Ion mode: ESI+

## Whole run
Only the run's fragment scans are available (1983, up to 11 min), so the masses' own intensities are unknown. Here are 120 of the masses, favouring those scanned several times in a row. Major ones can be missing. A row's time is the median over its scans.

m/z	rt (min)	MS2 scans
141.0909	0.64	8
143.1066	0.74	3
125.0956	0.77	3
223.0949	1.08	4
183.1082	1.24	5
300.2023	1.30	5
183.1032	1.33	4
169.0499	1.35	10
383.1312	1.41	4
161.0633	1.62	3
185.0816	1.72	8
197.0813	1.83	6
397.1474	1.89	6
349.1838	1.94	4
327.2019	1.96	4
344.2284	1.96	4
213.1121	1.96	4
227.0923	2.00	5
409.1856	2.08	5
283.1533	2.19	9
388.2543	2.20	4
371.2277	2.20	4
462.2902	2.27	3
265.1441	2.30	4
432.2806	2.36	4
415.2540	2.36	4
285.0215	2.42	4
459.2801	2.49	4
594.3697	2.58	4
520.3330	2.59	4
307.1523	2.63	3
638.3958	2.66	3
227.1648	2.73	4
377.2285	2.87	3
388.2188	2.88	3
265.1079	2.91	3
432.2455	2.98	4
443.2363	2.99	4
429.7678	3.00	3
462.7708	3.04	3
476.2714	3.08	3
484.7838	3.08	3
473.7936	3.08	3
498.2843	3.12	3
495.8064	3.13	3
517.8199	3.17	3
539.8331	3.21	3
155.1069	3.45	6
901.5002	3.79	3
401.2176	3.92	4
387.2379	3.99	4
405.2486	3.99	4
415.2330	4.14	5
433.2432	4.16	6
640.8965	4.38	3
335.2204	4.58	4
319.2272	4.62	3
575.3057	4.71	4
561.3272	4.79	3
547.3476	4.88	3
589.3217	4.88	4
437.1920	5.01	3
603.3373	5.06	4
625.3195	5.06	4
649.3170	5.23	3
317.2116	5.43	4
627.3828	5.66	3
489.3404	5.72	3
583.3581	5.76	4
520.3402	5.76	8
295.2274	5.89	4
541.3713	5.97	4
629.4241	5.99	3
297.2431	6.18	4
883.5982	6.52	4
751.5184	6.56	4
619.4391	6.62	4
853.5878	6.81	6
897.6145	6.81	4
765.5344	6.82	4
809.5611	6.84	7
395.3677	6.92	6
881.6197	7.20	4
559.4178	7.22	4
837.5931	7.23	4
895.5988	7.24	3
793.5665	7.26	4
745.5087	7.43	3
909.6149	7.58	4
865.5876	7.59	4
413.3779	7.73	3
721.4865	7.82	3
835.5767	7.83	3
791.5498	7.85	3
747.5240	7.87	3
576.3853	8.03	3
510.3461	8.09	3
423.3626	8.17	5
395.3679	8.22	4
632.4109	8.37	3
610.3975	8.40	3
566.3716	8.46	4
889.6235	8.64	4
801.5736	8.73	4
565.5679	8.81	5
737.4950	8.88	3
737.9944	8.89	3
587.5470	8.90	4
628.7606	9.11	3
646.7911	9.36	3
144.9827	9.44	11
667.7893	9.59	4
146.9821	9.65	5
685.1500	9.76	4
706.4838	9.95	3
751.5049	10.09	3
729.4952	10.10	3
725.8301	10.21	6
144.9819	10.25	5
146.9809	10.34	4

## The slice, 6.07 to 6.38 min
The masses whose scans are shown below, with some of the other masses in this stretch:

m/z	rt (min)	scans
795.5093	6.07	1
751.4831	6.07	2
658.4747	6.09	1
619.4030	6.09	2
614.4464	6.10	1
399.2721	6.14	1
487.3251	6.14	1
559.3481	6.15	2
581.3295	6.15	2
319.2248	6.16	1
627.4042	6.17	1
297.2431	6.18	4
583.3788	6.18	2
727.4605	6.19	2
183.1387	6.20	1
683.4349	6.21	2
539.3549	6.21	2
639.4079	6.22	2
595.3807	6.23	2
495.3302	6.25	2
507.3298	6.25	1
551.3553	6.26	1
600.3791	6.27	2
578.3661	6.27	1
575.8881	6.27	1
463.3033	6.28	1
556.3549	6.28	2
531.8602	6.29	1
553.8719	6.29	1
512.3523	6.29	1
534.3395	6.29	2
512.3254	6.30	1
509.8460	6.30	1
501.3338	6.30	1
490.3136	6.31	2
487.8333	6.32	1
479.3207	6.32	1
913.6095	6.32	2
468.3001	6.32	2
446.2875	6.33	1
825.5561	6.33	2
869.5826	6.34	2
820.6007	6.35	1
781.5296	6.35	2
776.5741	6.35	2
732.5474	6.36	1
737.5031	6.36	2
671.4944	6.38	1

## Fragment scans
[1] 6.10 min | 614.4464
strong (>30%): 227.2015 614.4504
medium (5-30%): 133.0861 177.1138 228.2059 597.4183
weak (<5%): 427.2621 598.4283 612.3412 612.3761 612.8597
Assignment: Composition C30H64NO11+; not identified further.

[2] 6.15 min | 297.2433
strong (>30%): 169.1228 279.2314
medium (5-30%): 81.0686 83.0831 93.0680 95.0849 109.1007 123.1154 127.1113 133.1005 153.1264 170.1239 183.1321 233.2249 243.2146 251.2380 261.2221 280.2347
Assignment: Composition C18H33O3+; not identified further. Confidence 1.00.
Assigned peaks: m/z 279.2314 C18H31O2+ | m/z 233.2249 C17H29+ | m/z 169.1228 C10H17O2+ | m/z 153.1264 C10H17O+ | m/z 133.1005 C10H13+ | m/z 127.1113 C8H15O+ | m/z 109.1007 C8H13+ | m/z 95.0849 C7H11+

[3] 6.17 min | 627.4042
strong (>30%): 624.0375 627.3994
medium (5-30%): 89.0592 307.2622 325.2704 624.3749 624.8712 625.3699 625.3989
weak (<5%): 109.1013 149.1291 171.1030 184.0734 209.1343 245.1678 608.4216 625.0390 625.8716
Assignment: Small ions: 109.1013 C8H13+, 89.0592 C4H9O2+. Commonly read as 89.0592 (polyethylene glycol unit), though other structures fit.

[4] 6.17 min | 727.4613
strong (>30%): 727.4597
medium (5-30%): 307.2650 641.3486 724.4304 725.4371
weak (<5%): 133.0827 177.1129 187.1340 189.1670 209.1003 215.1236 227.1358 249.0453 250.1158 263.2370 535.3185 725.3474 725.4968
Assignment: Best ion formula, uncertain: C39H67O12+. This scan alone may not settle the call.

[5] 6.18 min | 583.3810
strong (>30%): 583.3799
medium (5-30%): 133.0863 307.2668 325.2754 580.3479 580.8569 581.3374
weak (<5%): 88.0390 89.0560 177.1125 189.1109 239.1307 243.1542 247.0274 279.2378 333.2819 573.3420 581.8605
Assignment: Small ions: 133.0863 C6H13O3+, 88.0390 C3H6NO2+. Commonly read as 133.0863 (polyethylene glycol unit), though other structures fit.

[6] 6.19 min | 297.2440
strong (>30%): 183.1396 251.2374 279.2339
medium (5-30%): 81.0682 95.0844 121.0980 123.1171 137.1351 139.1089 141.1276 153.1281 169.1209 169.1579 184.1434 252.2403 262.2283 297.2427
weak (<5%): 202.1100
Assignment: Losses from the precursor: H2O to 279.2339, CH2O2 to 251.2374. Small ions: 141.1276 C9H17O+, 123.1171 C9H15+.

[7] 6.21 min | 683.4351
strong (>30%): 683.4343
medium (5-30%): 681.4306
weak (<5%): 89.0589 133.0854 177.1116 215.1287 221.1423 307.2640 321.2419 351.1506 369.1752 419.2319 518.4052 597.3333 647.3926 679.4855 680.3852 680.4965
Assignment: Best ion formula, uncertain: C37H63O11+. This scan alone may not settle the call.

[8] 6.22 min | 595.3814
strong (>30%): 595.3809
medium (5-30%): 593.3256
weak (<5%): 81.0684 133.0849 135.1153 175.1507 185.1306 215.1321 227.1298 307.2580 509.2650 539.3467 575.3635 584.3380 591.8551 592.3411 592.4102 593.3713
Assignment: Best ion formula, uncertain: C33H55O9+. This scan alone may not settle the call.

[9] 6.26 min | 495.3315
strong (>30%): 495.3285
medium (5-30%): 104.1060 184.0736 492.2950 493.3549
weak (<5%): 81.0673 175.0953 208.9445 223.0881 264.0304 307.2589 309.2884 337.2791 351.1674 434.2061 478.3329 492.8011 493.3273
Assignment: Small ions: 104.1060 C5H14NO+. Commonly read as 104.1060 (choline), though other structures fit.

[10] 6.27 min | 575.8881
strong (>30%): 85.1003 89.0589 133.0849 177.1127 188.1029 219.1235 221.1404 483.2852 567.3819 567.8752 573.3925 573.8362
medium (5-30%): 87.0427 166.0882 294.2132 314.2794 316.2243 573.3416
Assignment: Small ions: 89.0589 C4H9O2+, 85.1003 C6H13+. Commonly read as 89.0589 (polyethylene glycol unit), though other structures fit.

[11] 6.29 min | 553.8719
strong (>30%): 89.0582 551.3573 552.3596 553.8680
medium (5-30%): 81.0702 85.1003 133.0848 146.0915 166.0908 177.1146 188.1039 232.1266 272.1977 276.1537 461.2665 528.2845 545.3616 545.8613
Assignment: Small ions: 146.0915 C5H12N3O2+, 85.1003 C6H13+, 81.0702 C6H9+.

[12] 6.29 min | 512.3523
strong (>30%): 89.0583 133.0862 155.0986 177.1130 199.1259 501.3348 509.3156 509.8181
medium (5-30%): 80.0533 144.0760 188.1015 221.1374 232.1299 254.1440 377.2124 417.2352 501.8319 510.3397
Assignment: Small ions: 144.0760 C5H10N3O2+, 133.0862 C6H13O3+. Commonly read as 133.0862 (polyethylene glycol unit), though other structures fit.

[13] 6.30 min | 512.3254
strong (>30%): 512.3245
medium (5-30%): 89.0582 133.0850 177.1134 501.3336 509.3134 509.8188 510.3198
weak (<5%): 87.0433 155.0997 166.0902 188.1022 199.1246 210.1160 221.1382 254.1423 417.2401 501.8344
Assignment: Small ions: 87.0433 C4H7O2+.

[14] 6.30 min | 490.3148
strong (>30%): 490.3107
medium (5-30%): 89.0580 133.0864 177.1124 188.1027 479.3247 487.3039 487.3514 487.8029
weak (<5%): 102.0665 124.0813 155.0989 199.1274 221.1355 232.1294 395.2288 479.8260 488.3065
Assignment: Small ions: 133.0864 C6H13O3+. Commonly read as 133.0864 (polyethylene glycol unit), though other structures fit.

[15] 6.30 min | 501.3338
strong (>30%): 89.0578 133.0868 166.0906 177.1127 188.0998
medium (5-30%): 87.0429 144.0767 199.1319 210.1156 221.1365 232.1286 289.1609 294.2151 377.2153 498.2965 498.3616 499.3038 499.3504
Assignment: No annotation.

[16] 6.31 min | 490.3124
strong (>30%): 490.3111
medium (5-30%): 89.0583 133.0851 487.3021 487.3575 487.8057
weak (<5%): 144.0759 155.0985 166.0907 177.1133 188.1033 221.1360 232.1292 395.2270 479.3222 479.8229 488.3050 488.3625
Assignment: Small ions: 144.0759 C5H10N3O2+.

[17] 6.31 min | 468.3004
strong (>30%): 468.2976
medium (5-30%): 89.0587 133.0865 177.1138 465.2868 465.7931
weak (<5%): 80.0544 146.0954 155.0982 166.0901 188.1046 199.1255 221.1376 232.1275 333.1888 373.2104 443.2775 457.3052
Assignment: Small ions: 146.0954 C10H12N+.

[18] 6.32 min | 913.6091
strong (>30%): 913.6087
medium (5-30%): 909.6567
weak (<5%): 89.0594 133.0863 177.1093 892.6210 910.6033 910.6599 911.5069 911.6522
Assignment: Small ions: 133.0863 C6H13O3+, 89.0594 C4H9O2+. Commonly read as 133.0863 (polyethylene glycol unit), though other structures fit.

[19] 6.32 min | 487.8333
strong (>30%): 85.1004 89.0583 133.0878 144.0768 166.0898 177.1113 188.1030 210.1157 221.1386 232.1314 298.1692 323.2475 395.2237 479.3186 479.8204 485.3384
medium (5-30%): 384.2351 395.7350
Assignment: Small ions: 85.1004 C6H13+.

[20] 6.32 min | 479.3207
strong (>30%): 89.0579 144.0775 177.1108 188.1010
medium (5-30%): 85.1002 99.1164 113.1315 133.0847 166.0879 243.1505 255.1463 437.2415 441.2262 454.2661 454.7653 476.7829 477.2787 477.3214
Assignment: Small ions: 99.1164 C7H15+.

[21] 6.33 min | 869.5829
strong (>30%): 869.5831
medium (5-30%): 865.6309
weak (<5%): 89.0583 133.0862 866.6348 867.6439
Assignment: Best ion formula, uncertain: C42H86NaO16+. This ion alone may not settle the call.

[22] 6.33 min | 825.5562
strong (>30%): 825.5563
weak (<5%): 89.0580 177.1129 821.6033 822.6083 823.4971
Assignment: Best ion formula, uncertain: C40H82NaO15+. This ion alone may not settle the call.

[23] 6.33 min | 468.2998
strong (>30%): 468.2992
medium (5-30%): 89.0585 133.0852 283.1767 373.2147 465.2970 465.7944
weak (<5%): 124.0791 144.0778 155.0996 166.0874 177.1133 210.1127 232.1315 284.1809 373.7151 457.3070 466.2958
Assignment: No confident match or formula.

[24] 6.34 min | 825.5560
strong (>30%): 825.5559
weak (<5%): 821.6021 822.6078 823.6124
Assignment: Best ion formula, uncertain: C40H82NaO15+. This ion alone may not settle the call.

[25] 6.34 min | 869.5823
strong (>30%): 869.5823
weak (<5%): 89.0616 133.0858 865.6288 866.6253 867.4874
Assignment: Best ion formula, uncertain: C42H86NaO16+. This ion alone may not settle the call.

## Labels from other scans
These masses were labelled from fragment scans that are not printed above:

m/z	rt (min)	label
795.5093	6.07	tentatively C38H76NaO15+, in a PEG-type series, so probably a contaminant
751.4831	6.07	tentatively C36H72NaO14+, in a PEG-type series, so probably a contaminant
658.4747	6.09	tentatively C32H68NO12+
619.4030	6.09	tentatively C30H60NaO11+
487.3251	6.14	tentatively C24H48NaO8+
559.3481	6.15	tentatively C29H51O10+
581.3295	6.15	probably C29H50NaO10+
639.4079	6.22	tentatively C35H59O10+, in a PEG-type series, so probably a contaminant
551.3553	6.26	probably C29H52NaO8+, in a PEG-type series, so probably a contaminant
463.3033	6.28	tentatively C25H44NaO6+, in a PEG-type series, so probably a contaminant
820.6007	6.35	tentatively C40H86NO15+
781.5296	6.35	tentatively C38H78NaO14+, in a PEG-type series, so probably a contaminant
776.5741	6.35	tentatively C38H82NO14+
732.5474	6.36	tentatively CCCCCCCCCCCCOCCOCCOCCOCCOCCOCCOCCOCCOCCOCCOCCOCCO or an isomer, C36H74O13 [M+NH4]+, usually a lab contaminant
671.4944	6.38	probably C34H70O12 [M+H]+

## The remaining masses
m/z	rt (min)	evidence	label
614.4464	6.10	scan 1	probably C30H64NO11+
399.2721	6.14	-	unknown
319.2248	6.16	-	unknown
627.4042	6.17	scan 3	unknown
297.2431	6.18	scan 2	C18H33O3+
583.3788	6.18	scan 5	unknown
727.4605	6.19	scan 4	tentatively C39H67O12+, in a PEG-type series, so probably a contaminant
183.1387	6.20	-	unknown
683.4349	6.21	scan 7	tentatively C37H63O11+, in a PEG-type series, so probably a contaminant
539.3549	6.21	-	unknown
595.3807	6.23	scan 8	tentatively C33H55O9+, in a PEG-type series, so probably a contaminant
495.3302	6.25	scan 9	unknown
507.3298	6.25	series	probably an ethoxylated polymer, one of a series 44.026 Da apart in neutral mass
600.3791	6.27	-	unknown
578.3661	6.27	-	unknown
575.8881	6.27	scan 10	unknown
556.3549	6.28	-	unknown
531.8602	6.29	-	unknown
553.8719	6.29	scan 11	unknown
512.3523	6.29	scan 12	unknown
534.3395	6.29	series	probably an ethoxylated polymer, one of a series 44.026 Da apart in neutral mass
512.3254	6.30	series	probably an ethoxylated polymer, one of a series 44.026 Da apart in neutral mass
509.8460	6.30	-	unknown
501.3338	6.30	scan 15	unknown
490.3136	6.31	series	probably an ethoxylated polymer, one of a series 44.026 Da apart in neutral mass
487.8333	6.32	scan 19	unknown
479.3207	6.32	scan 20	unknown
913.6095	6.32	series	probably an ethoxylated polymer, one of a series 44.026 Da apart in neutral mass
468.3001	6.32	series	probably an ethoxylated polymer, one of a series 44.026 Da apart in neutral mass
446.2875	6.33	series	probably an ethoxylated polymer, one of a series 44.026 Da apart in neutral mass
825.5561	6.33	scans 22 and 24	tentatively C40H82NaO15+, in a PEG-type series, so probably a contaminant
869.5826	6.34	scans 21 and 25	tentatively C42H86NaO16+, in a PEG-type series, so probably a contaminant
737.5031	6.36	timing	probably [M+Na]+ of the molecule that gives 732.5474 (C36H74O13), usually a lab contaminant

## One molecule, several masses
- At 6.36 min, 2 masses probably come from one molecule, tentatively CCCCCCCCCCCCOCCOCCOCCOCCOCCOCCOCCOCCOCCOCCOCCOCCO or an isomer (C36H74O13), usually a lab contaminant: 732.5474 [M+NH4]+ and 737.5031 [M+Na]+.